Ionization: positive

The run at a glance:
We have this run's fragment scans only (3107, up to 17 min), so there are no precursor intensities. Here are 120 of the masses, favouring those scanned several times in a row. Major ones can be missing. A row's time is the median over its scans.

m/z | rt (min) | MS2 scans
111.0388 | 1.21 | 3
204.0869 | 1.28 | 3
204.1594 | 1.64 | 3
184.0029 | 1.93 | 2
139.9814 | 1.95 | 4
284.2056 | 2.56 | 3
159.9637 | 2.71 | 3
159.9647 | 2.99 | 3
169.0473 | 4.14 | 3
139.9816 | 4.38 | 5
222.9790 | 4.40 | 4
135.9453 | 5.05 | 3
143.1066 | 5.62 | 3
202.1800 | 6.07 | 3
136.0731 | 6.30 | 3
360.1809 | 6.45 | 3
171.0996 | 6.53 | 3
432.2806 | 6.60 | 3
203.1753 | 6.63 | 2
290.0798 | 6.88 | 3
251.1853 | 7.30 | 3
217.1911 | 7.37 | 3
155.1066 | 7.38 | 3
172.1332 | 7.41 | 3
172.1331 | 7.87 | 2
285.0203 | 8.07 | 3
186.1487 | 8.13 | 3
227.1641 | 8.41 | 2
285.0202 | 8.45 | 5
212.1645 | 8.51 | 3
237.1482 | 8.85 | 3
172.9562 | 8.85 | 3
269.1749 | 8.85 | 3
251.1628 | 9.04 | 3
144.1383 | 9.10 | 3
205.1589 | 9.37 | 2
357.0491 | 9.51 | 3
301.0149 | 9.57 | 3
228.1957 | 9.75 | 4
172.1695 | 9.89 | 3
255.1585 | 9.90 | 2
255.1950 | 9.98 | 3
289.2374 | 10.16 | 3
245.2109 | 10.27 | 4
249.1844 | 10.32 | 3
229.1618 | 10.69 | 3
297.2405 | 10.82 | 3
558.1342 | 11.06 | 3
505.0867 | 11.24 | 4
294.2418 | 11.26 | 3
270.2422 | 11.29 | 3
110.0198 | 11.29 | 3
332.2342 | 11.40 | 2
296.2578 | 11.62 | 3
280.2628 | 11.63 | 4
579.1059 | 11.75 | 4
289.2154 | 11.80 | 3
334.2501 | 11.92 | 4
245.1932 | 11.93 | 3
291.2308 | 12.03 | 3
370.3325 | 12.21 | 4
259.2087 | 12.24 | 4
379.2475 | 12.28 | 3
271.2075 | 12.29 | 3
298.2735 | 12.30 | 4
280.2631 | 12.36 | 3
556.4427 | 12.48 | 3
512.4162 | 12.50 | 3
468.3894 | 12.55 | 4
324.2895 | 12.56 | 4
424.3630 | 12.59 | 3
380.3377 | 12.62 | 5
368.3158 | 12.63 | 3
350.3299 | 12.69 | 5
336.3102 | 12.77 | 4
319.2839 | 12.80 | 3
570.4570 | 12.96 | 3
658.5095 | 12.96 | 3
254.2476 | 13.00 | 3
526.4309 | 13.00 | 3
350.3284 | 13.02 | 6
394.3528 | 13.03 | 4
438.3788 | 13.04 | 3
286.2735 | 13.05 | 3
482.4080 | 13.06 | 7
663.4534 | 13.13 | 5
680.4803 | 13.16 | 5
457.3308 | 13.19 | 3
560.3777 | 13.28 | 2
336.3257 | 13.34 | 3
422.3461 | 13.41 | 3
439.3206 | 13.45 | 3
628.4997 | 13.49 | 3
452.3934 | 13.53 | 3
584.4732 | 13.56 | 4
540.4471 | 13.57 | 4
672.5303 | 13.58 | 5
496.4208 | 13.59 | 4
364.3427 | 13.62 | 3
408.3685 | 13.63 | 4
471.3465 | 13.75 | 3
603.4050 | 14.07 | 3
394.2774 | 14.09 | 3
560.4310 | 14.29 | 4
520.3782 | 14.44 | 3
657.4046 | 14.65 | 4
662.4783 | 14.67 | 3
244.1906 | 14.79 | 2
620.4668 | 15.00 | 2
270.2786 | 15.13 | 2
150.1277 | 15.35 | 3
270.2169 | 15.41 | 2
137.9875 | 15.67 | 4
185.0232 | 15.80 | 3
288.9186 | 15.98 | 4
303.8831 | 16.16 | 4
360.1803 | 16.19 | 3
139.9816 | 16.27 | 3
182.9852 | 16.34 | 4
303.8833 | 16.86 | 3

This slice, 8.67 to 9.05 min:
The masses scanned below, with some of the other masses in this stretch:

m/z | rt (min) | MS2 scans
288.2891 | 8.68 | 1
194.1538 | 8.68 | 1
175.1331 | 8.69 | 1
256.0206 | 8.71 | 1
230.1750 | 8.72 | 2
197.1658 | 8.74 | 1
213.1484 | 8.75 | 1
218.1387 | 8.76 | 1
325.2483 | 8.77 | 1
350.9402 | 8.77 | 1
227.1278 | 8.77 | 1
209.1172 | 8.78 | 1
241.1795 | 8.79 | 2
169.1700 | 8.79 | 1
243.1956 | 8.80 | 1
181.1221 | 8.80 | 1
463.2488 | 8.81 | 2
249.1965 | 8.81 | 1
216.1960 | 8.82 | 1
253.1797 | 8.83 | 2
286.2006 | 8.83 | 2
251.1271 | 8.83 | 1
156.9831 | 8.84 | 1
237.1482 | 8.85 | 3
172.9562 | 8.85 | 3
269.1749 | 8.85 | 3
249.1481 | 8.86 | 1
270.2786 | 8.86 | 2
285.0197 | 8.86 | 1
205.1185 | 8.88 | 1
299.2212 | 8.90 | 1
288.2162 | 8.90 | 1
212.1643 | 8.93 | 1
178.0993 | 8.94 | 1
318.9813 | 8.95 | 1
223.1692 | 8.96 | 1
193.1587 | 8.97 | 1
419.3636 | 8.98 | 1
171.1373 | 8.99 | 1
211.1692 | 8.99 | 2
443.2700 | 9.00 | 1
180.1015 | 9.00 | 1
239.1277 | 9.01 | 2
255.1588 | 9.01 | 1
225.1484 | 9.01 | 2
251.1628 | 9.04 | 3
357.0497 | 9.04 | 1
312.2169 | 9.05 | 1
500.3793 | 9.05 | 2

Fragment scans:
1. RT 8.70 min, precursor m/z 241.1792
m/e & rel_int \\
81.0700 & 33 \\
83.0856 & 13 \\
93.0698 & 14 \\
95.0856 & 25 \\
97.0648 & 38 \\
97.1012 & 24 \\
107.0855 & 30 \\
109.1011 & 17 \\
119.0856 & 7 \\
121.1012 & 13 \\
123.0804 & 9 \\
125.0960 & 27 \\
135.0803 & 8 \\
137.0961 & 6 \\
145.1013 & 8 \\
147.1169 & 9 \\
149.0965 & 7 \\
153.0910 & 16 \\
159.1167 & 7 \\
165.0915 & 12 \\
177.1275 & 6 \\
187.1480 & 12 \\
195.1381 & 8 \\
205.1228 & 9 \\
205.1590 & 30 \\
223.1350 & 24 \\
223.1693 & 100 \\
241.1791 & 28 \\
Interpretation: Ion C14H25O3+, likely [M+H]+ of C14H24O3; structure open. Confidence 0.92.
Annotated peaks: 81.0700: C6H9+; 83.0856: C6H11+; 93.0698: C7H9+; 95.0856: C7H11+; 97.0648: C6H9O+; 97.1012: C7H13+; 107.0855: C8H11+; 109.1011: C8H13+; 119.0856: C9H11+; 121.1012: C9H13+; 123.0804: C8H11O+; 125.0960: C8H13O+; 137.0961: C9H13O+; 145.1013: C11H13+; 147.1169: C11H15+; 153.0910: C9H13O2+ (C5H12O lost); 159.1167: C12H15+; 177.1275: C12H17O+; 187.1480: C14H19+ (3 H2O lost); 195.1381: C12H19O2+ (C2H6O lost); 205.1590: C14H21O+ (2 H2O lost); 223.1693: C14H23O2+ (H2O lost); 241.1791: precursor

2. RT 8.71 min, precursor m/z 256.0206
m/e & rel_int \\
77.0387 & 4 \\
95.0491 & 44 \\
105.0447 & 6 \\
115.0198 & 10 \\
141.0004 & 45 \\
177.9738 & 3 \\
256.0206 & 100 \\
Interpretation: [M+H]+ of C9H9N3O2S2, probably N-(5-methyl-1,3,4-thiadiazol-2-yl)benzenesulfonamide, Cc1nnc(NS(=O)(=O)c2ccccc2)s1. Confidence 0.72.
Candidates for C9H9N3O2S2 [M+H]+, with the chance of each: N-(5-methyl-1,3,4-thiadiazol-2-yl)benzenesulfonamide, Cc1nnc(NS(=O)(=O)c2ccccc2)s1: 72%; N-(3-methyl-1,2,4-thiadiazol-5-yl)benzenesulfonamide, Cc1nsc(NS(=O)(=O)c2ccccc2)n1: 12%; something else: 16%
Annotated peaks: 77.0387: C6H5+ phenyl; 95.0491: C6H7O+; 105.0447: C6H5N2+; 141.0004: C6H5O2S+ (piece *S(=O)(=O)c1ccccc1); 177.9738: C3H4N3O2S2+ (C6H6 lost); 256.0206: precursor

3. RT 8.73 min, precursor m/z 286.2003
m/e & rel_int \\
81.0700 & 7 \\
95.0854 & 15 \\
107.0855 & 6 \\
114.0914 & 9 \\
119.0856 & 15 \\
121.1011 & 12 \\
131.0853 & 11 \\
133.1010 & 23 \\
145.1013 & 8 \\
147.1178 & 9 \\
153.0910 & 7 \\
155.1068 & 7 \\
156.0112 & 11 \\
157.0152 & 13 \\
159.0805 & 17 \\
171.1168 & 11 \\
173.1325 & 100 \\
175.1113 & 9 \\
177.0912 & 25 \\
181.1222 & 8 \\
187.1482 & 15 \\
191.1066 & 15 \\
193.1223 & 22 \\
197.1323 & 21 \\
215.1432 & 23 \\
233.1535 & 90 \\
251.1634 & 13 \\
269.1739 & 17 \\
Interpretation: Composition C15H28NO4+; not identified further. Confidence 1.00.
Annotated peaks: 81.0700: C6H9+; 95.0854: C7H11+; 107.0855: C8H11+; 119.0856: C9H11+; 121.1011: C9H13+; 131.0853: C10H11+; 133.1010: C10H13+; 145.1013: C11H13+; 147.1178: C11H15+; 153.0910: C9H13O2+; 155.1068: C9H15O2+; 171.1168: C13H15+; 173.1325: C13H17+; 175.1113: C12H15O+; 181.1222: C11H17O2+; 187.1482: C14H19+; 191.1066: C12H15O2+; 193.1223: C12H17O2+; 197.1323: C15H17+; 215.1432: C15H19O+; 233.1535: C15H21O2+ (2 H2O + NH3 lost); 251.1634: C15H23O3+ (H2O + NH3 lost); 269.1739: C15H25O4+ (NH3 lost)

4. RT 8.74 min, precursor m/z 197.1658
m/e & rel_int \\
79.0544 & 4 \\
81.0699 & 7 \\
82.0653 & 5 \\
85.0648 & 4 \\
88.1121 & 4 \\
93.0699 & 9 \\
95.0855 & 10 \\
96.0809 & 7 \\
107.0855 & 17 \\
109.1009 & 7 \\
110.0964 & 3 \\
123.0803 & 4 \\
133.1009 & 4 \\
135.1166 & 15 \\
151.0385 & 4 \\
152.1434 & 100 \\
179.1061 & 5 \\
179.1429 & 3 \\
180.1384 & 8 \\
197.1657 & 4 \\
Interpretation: Composition C11H21N2O+; not identified further. Confidence 0.99.
Annotated peaks: 79.0544: C6H7+; 81.0699: C6H9+; 82.0653: C5H8N+; 88.1121: C5H14N+; 93.0699: C7H9+; 95.0855: C7H11+; 96.0809: C6H10N+; 107.0855: C8H11+ (C3H10N2O lost); 109.1009: C8H13+ (C3H8N2O lost); 135.1166: C10H15+ (CH6N2O lost); 152.1434: C10H18N+ (CH3NO lost); 180.1384: C11H18NO+ (NH3 lost); 197.1657: precursor

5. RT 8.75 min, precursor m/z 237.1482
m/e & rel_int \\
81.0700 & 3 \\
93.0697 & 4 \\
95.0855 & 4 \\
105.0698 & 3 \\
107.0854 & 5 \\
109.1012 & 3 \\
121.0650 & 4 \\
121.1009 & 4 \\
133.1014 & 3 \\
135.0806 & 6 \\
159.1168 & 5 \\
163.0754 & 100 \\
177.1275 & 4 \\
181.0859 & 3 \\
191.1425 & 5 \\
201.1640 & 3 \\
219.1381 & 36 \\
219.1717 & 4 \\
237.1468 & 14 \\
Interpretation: Composition C14H21O3+; not identified further. Confidence 1.00.
Annotated peaks: 95.0855: C7H11+; 107.0854: C8H11+; 121.1009: C9H13+; 135.0806: C9H11O+; 159.1168: C12H15+ (C2H6O3 lost); 163.0754: C10H11O2+ (C4H10O lost); 191.1425: C13H19O+ (CH2O2 lost); 219.1381: C14H19O2+ (H2O lost); 237.1468: precursor

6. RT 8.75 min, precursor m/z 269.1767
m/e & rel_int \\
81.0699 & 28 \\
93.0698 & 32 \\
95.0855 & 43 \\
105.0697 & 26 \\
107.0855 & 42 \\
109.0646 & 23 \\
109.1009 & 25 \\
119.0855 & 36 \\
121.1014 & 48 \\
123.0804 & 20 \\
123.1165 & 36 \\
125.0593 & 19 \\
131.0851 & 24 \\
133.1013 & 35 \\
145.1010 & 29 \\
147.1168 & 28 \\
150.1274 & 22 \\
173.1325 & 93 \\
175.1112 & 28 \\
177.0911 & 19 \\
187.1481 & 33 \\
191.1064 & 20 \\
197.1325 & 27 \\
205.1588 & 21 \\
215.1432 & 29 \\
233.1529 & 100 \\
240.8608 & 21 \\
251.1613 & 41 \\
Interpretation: Ion C15H25O4+, likely [M+H]+ of C15H24O4; structure open. Confidence 0.93.
Annotated peaks: 81.0699: C6H9+; 93.0698: C7H9+; 95.0855: C7H11+; 105.0697: C8H9+; 107.0855: C8H11+; 109.0646: C7H9O+; 109.1009: C8H13+; 119.0855: C9H11+; 121.1014: C9H13+; 123.0804: C8H11O+; 123.1165: C9H15+; 125.0593: C7H9O2+; 131.0851: C10H11+; 133.1013: C10H13+; 145.1010: C11H13+; 147.1168: C11H15+; 173.1325: C13H17+; 175.1112: C12H15O+; 187.1481: C14H19+; 191.1064: C12H15O2+; 197.1325: C15H17+; 205.1588: C14H21O+ (CH2O2 + H2O lost); 215.1432: C15H19O+ (3 H2O lost); 233.1529: C15H21O2+ (2 H2O lost)

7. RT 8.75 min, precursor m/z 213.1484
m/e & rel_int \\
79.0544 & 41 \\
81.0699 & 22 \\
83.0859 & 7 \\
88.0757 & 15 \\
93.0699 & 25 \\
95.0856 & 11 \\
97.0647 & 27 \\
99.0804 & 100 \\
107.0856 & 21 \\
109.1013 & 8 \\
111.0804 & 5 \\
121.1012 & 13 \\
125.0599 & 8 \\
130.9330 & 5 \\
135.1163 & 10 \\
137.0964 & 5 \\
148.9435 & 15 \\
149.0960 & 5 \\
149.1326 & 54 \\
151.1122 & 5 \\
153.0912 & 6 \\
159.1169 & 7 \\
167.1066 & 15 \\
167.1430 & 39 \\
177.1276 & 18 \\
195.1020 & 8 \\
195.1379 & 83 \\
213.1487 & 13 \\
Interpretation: Ion C12H21O3+, likely [M+H]+ of C12H20O3; structure open. Confidence 0.82.
Annotated peaks: 79.0544: C6H7+; 81.0699: C6H9+; 83.0859: C6H11+; 93.0699: C7H9+; 95.0856: C7H11+; 97.0647: C6H9O+; 99.0804: C6H11O+; 107.0856: C8H11+; 109.1013: C8H13+; 111.0804: C7H11O+; 121.1012: C9H13+ (C3H8O3 lost); 125.0599: C7H9O2+ (C5H12O lost); 135.1163: C10H15+ (C2H6O3 lost); 137.0964: C9H13O+ (C3H8O2 lost); 149.0960: C10H13O+; 149.1326: C11H17+ (CH2O2 + H2O lost); 151.1122: C10H15O+ (C2H6O2 lost); 153.0912: C9H13O2+ (C3H8O lost); 159.1169: C12H15+ (3 H2O lost); 167.1066: C10H15O2+ (C2H6O lost); 167.1430: C11H19O+ (CH2O2 lost); 177.1276: C12H17O+ (2 H2O lost); 195.1379: C12H19O2+ (H2O lost); 213.1487: precursor

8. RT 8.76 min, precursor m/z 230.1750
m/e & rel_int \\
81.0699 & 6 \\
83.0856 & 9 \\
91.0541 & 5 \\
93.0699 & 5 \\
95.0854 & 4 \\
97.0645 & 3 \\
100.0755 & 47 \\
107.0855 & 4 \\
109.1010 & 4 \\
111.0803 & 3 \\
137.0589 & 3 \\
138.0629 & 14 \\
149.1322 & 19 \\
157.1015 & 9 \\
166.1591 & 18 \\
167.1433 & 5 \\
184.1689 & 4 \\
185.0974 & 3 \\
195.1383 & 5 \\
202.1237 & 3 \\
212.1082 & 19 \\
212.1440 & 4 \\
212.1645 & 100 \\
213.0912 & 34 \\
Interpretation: Comes out with scan 7, and together they fit one molecule, C12H20O3, as [M+H]+ there and [M+NH4]+ here. That would make the ion C12H24NO3+.
Candidates for C12H23NO3 [M+H]+, with the chance of each: 12-amino-12-oxododecanoic acid, NC(=O)CCCCCCCCCCC(=O)O (in silico): 21%; something else: 79%
Annotated peaks: 81.0699: C6H9+; 83.0856: C6H11+; 91.0541: C7H7+; 93.0699: C7H9+; 95.0854: C7H11+; 100.0755: C5H10NO+; 107.0855: C8H11+; 149.1322: C11H17+; 166.1591: C11H20N+ (CH2O2 + H2O lost); 167.1433: C11H19O+ (CH5NO2 lost); 184.1689: C11H22NO+ (CH2O2 lost); 195.1383: C12H19O2+ (H2O + NH3 lost); 212.1645: C12H22NO2+ (H2O lost)

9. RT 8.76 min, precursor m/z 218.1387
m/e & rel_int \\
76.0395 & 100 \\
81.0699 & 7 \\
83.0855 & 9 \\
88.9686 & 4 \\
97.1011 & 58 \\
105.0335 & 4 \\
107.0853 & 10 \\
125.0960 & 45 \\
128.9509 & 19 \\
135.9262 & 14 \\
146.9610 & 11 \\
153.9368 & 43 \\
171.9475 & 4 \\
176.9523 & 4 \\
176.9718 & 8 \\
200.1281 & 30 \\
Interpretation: Composition C10H20NO4+; not identified further. Confidence 1.00. Likely class: Carboxylic acids and derivatives.
Annotated peaks: 76.0395: C2H6NO2+; 81.0699: C6H9+; 83.0855: C6H11+; 97.1011: C7H13+; 107.0853: C8H11+; 125.0960: C8H13O+ (C2H7NO3 lost); 200.1281: C10H18NO3+ (H2O lost)

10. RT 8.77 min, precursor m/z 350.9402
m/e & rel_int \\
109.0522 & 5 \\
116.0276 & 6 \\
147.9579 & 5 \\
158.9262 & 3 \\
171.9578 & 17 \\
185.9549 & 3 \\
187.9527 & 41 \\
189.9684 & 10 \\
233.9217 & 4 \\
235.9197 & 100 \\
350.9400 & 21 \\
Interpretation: Reads as inorganic or metal-containing ion. Confidence 0.65.

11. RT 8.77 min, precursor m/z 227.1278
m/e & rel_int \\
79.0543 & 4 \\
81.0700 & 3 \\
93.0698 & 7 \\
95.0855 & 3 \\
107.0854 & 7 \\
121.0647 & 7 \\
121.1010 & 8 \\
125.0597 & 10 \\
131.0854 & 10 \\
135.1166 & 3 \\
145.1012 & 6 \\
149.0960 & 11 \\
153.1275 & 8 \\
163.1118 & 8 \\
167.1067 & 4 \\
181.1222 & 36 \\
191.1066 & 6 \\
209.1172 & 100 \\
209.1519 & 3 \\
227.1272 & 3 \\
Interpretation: Ion C12H19O4+, likely [M+H]+ of C12H18O4; structure open. Confidence 0.96.
Annotated peaks: 79.0543: C6H7+; 93.0698: C7H9+; 107.0854: C8H11+; 121.0647: C8H9O+; 121.1010: C9H13+; 125.0597: C7H9O2+; 131.0854: C10H11+; 145.1012: C11H13+; 149.0960: C10H13O+ (C2H6O3 lost); 153.1275: C10H17O+ (C2H2O3 lost); 163.1118: C11H15O+ (CH2O2 + H2O lost); 181.1222: C11H17O2+ (CH2O2 lost); 191.1066: C12H15O2+ (2 H2O lost); 209.1172: C12H17O3+ (H2O lost); 227.1272: precursor

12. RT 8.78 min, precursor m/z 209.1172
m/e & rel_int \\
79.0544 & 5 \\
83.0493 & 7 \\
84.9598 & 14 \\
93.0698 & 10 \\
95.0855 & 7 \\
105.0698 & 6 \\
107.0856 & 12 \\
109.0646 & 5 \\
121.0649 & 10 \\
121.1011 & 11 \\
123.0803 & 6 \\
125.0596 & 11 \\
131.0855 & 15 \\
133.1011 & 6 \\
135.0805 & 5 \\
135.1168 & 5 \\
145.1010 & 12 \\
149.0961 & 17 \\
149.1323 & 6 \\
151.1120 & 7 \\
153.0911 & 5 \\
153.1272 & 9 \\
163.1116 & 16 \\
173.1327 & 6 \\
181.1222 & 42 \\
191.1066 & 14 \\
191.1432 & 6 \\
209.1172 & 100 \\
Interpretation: Appears at about the same time as scan 11, and the two masses fit one molecule, C12H18O4, as [M+H]+ there and [M+H-H2O]+ here. The ion is then C12H17O3+.
Annotated peaks: 79.0544: C6H7+; 83.0493: C5H7O+; 93.0698: C7H9+; 95.0855: C7H11+; 105.0698: C8H9+; 107.0856: C8H11+; 109.0646: C7H9O+; 121.0649: C8H9O+ (C4H8O2 lost); 121.1011: C9H13+ (C3H4O3 lost); 123.0803: C8H11O+ (C4H6O2 lost); 125.0596: C7H9O2+ (C5H8O lost); 131.0855: C10H11+ (C2H6O3 lost); 133.1011: C10H13+ (C2H4O3 lost); 135.0805: C9H11O+ (C3H6O2 lost); 135.1168: C10H15+ (C2H2O3 lost); 145.1010: C11H13+ (CH2O2 + H2O lost); 149.0961: C10H13O+ (C2H4O2 lost); 151.1120: C10H15O+ (C2H2O2 lost); 153.0911: C9H13O2+ (C3H4O lost); 153.1272: C10H17O+ (C2O2 lost); 163.1116: C11H15O+ (CH2O2 lost); 181.1222: C11H17O2+ (CO lost); 191.1066: C12H15O2+ (H2O lost); 209.1172: precursor

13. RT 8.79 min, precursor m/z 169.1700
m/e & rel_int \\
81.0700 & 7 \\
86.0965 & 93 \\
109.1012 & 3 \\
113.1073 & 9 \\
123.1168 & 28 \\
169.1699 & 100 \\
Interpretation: Ion C10H21N2+, likely [M+H]+ of C10H20N2; structure open. Confidence 0.81.
Annotated peaks: 81.0700: C6H9+ (C4H12N2 lost); 86.0965: C5H12N+ (C5H9N lost); 113.1073: C6H13N2+ (C4H8 lost); 123.1168: C9H15+ (CH6N2 lost); 169.1699: precursor

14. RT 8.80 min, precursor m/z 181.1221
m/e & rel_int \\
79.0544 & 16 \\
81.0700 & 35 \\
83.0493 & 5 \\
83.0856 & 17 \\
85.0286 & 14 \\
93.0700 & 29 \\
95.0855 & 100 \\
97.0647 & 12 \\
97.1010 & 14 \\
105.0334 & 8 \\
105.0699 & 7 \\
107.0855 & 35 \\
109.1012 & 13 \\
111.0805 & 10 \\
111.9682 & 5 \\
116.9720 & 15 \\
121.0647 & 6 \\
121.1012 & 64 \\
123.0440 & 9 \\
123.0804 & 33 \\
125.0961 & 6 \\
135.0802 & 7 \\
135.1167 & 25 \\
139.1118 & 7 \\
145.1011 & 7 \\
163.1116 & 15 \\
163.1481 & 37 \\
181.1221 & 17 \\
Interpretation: Composition C11H17O2+; not identified further. Confidence 1.00.
Annotated peaks: 79.0544: C6H7+; 81.0700: C6H9+; 83.0493: C5H7O+ (C6H10O lost); 83.0856: C6H11+ (C5H6O2 lost); 85.0286: C4H5O2+ (C7H12 lost); 93.0700: C7H9+ (C4H8O2 lost); 95.0855: C7H11+ (C4H6O2 lost); 97.0647: C6H9O+ (C5H8O lost); 97.1010: C7H13+ (C4H4O2 lost); 105.0699: C8H9+ (C3H8O2 lost); 107.0855: C8H11+ (C3H6O2 lost); 109.1012: C8H13+ (C3H4O2 lost); 111.0805: C7H11O+ (C4H6O lost); 121.0647: C8H9O+ (C3H8O lost); 121.1012: C9H13+ (C2H4O2 lost); 123.0440: C7H7O2+ (C4H10 lost); 123.0804: C8H11O+ (C3H6O lost); 125.0961: C8H13O+ (C3H4O lost); 135.0802: C9H11O+ (C2H6O lost); 135.1167: C10H15+ (CH2O2 lost); 139.1118: C9H15O+ (C2H2O lost); 145.1011: C11H13+ (2 H2O lost); 163.1116: C11H15O+ (H2O lost); 181.1221: precursor

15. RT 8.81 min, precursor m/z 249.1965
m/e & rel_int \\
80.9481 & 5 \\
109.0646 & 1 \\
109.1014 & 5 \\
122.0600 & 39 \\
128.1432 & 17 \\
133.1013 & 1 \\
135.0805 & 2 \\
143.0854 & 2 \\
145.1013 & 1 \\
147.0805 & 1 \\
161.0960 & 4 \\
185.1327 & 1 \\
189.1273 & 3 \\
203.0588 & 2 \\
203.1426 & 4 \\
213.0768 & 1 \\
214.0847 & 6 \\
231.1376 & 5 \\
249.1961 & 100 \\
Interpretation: Ion C15H25N2O+, likely [M+H]+ of C15H24N2O; structure open. Confidence 0.80.
Candidates for C15H24N2O [M+H]+, with the chance of each: 4-amino-2-[(4-propan-2-ylpiperidin-1-yl)methyl]phenol, CC(C)C1CCN(Cc2cc(N)ccc2O)CC1: 7%; 4-amino-2-[(2-ethylazepan-1-yl)methyl]phenol, CCC1CCCCCN1Cc1cc(N)ccc1O: 5%; 4-amino-2-[(2-propylpiperidin-1-yl)methyl]phenol, CCCC1CCCCN1Cc1cc(N)ccc1O: 4%; 4-amino-2-[(4,4-dimethylazepan-1-yl)methyl]phenol, CC1(C)CCCN(Cc2cc(N)ccc2O)CC1: 4%; 4-amino-2-[(4-ethyl-4-methylpiperidin-1-yl)methyl]phenol, CCC1(C)CCN(Cc2cc(N)ccc2O)CC1: 4%; something else: 76%
Annotated peaks: 109.1014: C8H13+; 122.0600: C7H8NO+; 128.1432: C8H18N+; 135.0805: C9H11O+; 161.0960: C11H13O+ (C4H12N2 lost); 189.1273: C13H17O+ (C2H8N2 lost); 203.1426: C14H19O+ (CH6N2 lost); 249.1961: precursor

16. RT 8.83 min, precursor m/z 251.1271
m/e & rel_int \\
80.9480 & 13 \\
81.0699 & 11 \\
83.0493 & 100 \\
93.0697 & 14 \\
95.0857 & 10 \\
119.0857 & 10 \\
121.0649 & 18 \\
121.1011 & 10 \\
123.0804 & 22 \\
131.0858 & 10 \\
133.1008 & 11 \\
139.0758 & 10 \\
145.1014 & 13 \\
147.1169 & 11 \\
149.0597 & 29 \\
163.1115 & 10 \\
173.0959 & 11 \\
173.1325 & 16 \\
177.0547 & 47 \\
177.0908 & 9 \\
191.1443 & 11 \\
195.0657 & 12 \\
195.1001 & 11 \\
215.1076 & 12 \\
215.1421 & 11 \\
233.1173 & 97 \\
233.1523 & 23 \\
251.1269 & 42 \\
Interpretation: Ion C14H19O4+, likely [M+H]+ of C14H18O4; structure open. Confidence 0.84.
Annotated peaks: 81.0699: C6H9+; 83.0493: C5H7O+; 93.0697: C7H9+; 95.0857: C7H11+; 119.0857: C9H11+; 121.0649: C8H9O+; 121.1011: C9H13+; 123.0804: C8H11O+; 131.0858: C10H11+; 133.1008: C10H13+; 139.0758: C8H11O2+; 145.1014: C11H13+; 147.1169: C11H15+; 149.0597: C9H9O2+; 163.1115: C11H15O+ (C3H4O3 lost); 173.0959: C12H13O+ (C2H6O3 lost); 173.1325: C13H17+ (CH2O4 lost); 177.0547: C10H9O3+ (C4H10O lost); 177.0908: C11H13O2+ (C3H6O2 lost); 195.0657: C10H11O4+ (C4H8 lost); 215.1076: C14H15O2+ (2 H2O lost); 233.1173: C14H17O3+ (H2O lost); 251.1269: precursor

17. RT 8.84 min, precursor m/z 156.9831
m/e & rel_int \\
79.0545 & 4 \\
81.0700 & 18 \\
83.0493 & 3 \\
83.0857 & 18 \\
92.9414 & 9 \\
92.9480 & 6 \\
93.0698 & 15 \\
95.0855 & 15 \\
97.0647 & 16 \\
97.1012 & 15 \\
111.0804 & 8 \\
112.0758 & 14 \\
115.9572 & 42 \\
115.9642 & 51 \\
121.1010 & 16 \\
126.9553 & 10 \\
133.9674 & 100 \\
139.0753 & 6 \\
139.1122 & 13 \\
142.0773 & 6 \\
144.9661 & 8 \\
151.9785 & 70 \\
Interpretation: Formula: undetermined. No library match.

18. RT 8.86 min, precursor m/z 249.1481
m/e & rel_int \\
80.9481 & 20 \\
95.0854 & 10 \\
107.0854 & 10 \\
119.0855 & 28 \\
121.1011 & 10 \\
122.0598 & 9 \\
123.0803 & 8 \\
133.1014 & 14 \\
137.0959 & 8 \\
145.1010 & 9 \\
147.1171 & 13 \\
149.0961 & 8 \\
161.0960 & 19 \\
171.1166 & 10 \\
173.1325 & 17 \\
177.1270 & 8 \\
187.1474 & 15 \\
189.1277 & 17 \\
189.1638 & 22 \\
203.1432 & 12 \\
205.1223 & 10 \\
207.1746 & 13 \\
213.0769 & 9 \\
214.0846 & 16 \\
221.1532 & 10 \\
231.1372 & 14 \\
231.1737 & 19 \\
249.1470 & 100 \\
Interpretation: Composition C15H21O3+; not identified further. Confidence 1.00.
Annotated peaks: 95.0854: C7H11+; 107.0854: C8H11+; 119.0855: C9H11+; 121.1011: C9H13+; 123.0803: C8H11O+; 133.1014: C10H13+; 137.0959: C9H13O+; 145.1010: C11H13+; 147.1171: C11H15+; 149.0961: C10H13O+; 161.0960: C11H13O+ (C4H8O2 lost); 171.1166: C13H15+ (C2H6O3 lost); 173.1325: C13H17+ (C2H4O3 lost); 177.1270: C12H17O+ (C3H4O2 lost); 187.1474: C14H19+ (CH2O3 lost); 189.1277: C13H17O+ (C2H4O2 lost); 203.1432: C14H19O+ (CH2O2 lost); 205.1223: C13H17O2+ (C2H4O lost); 221.1532: C14H21O2+ (CO lost); 231.1372: C15H19O2+ (H2O lost); 249.1470: precursor

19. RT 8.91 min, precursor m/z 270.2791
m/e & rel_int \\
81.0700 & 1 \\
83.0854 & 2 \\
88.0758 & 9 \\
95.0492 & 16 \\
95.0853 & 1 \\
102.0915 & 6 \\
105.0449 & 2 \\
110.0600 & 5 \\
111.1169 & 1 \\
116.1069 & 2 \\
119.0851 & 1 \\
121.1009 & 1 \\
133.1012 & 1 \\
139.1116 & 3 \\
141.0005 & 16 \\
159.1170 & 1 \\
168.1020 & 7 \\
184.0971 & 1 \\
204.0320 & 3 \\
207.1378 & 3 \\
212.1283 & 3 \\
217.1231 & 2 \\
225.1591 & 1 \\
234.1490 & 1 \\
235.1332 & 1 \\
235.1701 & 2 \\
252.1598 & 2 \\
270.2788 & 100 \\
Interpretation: Tentative composition C17H36NO+.

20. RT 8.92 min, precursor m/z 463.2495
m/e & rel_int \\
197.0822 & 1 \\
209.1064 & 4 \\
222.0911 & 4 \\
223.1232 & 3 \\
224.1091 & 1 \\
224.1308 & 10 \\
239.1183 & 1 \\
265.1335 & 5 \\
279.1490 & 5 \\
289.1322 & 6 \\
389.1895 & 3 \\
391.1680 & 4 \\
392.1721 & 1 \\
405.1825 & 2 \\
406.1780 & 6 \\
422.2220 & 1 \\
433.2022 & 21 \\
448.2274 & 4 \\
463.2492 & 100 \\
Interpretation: Composition C30H31N4O+; not identified further. Confidence 0.94.
Annotated peaks: 197.0822: C11H9N4+; 209.1064: C14H13N2+; 222.0911: C15H12NO+; 223.1232: C15H15N2+; 224.1308: C15H16N2+•; 239.1183: C15H15N2O+; 265.1335: C17H17N2O+; 279.1490: C18H19N2O+; 289.1322: C19H17N2O+; 391.1680: C26H21N3O+•; 406.1780: C26H22N4O+•; 422.2220: C28H28N3O+ (C2H3N lost); 433.2022: C28H25N4O+ (C2H6 lost); 448.2274: C29H28N4O+•; 463.2492: precursor

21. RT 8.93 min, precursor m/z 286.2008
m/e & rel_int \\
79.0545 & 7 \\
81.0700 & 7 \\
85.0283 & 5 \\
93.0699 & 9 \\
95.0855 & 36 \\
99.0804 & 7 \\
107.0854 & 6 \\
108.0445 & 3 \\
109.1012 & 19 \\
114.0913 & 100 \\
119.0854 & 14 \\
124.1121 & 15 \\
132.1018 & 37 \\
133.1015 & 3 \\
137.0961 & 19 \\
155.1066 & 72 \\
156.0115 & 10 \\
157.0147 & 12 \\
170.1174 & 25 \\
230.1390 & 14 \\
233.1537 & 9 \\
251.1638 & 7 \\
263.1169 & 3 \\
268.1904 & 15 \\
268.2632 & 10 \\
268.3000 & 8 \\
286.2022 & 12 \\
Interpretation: Comes out with scan 6, and together they fit one molecule, C15H24O4, as [M+H]+ there and [M+NH4]+ here. So this ion is probably C15H28NO4+.
Annotated peaks: 79.0545: C6H7+; 81.0700: C6H9+; 85.0283: C4H5O2+; 93.0699: C7H9+; 95.0855: C7H11+; 99.0804: C6H11O+; 107.0854: C8H11+; 109.1012: C8H13+; 114.0913: C6H12NO+; 119.0854: C9H11+; 124.1121: C8H14N+; 132.1018: C6H14NO2+; 137.0961: C9H13O+; 155.1066: C9H15O2+; 170.1174: C9H16NO2+; 230.1390: C11H20NO4+ (C4H8 lost); 233.1537: C15H21O2+ (2 H2O + NH3 lost); 251.1638: C15H23O3+ (H2O + NH3 lost); 268.1904: C15H26NO3+ (H2O lost); 286.2022: precursor

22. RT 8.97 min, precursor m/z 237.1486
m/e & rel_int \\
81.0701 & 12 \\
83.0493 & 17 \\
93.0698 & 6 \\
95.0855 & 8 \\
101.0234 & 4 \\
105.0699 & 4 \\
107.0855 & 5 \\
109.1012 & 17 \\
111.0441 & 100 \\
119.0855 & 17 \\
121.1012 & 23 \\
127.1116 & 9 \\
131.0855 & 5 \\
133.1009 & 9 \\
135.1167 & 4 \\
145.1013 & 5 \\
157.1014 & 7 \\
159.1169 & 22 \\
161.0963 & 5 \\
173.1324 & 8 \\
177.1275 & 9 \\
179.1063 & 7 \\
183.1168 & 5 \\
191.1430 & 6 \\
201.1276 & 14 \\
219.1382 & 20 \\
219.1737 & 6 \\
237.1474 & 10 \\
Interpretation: Level 3: related to the [M+H]+ ion of 7-methylidene-10-oxo-4-propan-2-ylundec-5-enoic acid, C=C(C=CC(CCC(=O)O)C(C)C)CCC(C)=O, with -CH4 (-16.0313 Da). Likely C14H20O3, observed as [M+H]+. The link is tentative.
Annotated peaks: 81.0701: C6H9+; 93.0698: C7H9+; 95.0855: C7H11+; 105.0699: C8H9+; 107.0855: C8H11+; 109.1012: C8H13+; 111.0441: C6H7O2+; 119.0855: C9H11+; 121.1012: C9H13+; 127.1116: C8H15O+; 131.0855: C10H11+; 133.1009: C10H13+; 135.1167: C10H15+; 157.1014: C12H13+; 159.1169: C12H15+ (C2H6O3 lost); 161.0963: C11H13O+ (C3H8O2 lost); 173.1324: C13H17+ (CH2O2 + H2O lost); 177.1275: C12H17O+ (C2H4O2 lost); 179.1063: C11H15O2+ (C3H6O lost); 183.1168: C14H15+ (3 H2O lost); 201.1276: C14H17O+ (2 H2O lost); 219.1382: C14H19O2+ (H2O lost); 237.1474: precursor

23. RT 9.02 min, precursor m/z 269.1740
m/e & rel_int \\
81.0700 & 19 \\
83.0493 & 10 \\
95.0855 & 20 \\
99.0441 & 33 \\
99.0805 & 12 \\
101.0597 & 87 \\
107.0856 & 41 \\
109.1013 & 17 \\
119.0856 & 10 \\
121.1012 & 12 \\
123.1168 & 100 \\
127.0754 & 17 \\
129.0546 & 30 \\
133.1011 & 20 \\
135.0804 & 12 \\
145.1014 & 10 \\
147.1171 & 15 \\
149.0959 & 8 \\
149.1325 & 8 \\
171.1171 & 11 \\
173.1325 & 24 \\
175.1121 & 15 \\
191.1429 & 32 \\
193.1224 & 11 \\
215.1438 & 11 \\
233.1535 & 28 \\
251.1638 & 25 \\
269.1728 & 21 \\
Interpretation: Composition C15H25O4+; not identified further. Confidence 0.99.
Annotated peaks: 81.0700: C6H9+; 83.0493: C5H7O+; 95.0855: C7H11+; 99.0441: C5H7O2+; 99.0805: C6H11O+; 101.0597: C5H9O2+; 107.0856: C8H11+; 109.1013: C8H13+; 119.0856: C9H11+; 121.1012: C9H13+; 123.1168: C9H15+; 127.0754: C7H11O2+; 129.0546: C6H9O3+; 133.1011: C10H13+; 135.0804: C9H11O+; 145.1014: C11H13+; 147.1171: C11H15+; 149.0959: C10H13O+; 149.1325: C11H17+; 171.1171: C13H15+; 173.1325: C13H17+; 175.1121: C12H15O+; 191.1429: C13H19O+ (C2H6O3 lost); 193.1224: C12H17O2+ (C3H8O2 lost); 215.1438: C15H19O+ (3 H2O lost); 233.1535: C15H21O2+ (2 H2O lost); 251.1638: C15H23O3+ (H2O lost); 269.1728: precursor

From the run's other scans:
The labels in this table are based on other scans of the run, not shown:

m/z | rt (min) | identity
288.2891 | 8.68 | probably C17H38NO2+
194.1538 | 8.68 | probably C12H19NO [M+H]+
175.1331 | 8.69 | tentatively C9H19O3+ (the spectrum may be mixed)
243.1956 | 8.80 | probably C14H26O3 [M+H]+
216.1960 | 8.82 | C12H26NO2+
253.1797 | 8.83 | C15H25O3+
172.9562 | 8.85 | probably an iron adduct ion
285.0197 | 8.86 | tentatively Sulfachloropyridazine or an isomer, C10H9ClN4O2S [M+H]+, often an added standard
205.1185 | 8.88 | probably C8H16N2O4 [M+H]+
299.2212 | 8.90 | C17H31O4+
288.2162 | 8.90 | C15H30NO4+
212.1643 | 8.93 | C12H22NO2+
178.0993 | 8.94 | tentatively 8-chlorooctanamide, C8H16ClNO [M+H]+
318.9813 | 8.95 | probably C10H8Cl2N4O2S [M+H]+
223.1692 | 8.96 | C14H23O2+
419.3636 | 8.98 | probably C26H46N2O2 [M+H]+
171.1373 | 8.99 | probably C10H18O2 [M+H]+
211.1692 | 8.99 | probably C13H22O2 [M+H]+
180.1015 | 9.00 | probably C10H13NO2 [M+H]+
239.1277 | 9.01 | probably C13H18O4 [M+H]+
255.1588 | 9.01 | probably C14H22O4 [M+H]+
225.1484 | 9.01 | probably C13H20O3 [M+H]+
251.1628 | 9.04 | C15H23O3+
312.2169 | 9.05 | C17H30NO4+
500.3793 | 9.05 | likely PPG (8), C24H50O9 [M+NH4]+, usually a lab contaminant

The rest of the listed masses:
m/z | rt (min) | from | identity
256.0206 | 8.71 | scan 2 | likely N-(5-methyl-1,3,4-thiadiazol-2-yl)benzenesulfonamide, C9H9N3O2S2 [M+H]+
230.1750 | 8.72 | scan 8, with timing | probably [M+NH4]+ of the molecule that gives 213.1484 (C12H20O3)
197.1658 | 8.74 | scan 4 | C11H21N2O+
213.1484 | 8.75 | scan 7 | probably C12H20O3 [M+H]+
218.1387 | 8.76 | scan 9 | C10H20NO4+
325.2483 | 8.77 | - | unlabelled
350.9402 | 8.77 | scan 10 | probably an inorganic or metal-containing ion
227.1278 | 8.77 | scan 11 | probably C12H18O4 [M+H]+
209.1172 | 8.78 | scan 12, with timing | probably [M+H-H2O]+ of the molecule that gives 227.1278 (C12H18O4)
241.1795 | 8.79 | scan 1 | probably C14H24O3 [M+H]+
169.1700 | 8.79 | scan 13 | probably C10H20N2 [M+H]+
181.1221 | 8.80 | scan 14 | C11H17O2+
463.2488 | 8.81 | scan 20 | C30H31N4O+
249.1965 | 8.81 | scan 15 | probably C15H24N2O [M+H]+
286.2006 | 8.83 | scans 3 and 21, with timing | probably [M+NH4]+ of the molecule that gives 269.1749 (C15H24O4)
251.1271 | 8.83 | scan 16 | probably C14H18O4 [M+H]+
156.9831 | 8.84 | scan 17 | unlabelled
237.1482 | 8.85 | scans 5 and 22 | probably C14H20O3 [M+H]+
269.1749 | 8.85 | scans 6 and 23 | probably C15H24O4 [M+H]+
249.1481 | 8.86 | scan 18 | C15H21O3+
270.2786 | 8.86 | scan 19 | tentatively C17H36NO+
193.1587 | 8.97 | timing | probably [M+H-H2O]+ of the molecule that gives 211.1692 (C13H22O2)
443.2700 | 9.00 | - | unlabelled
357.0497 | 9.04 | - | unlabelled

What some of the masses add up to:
- At 8.75 min, 2 masses probably come from one molecule, C12H20O3: 213.1484 [M+H]+ and 230.1750 [M+NH4]+.
- At 8.77 min, 2 masses probably come from one molecule, C12H18O4: 227.1278 [M+H]+ and 209.1172 [M+H-H2O]+.
- At 8.85 min, 2 masses probably come from one molecule, C15H24O4: 269.1749 [M+H]+ and 286.2006 [M+NH4]+.
- At 8.99 min, 2 masses probably come from one molecule, C13H22O2: 211.1692 [M+H]+ and 193.1587 [M+H-H2O]+.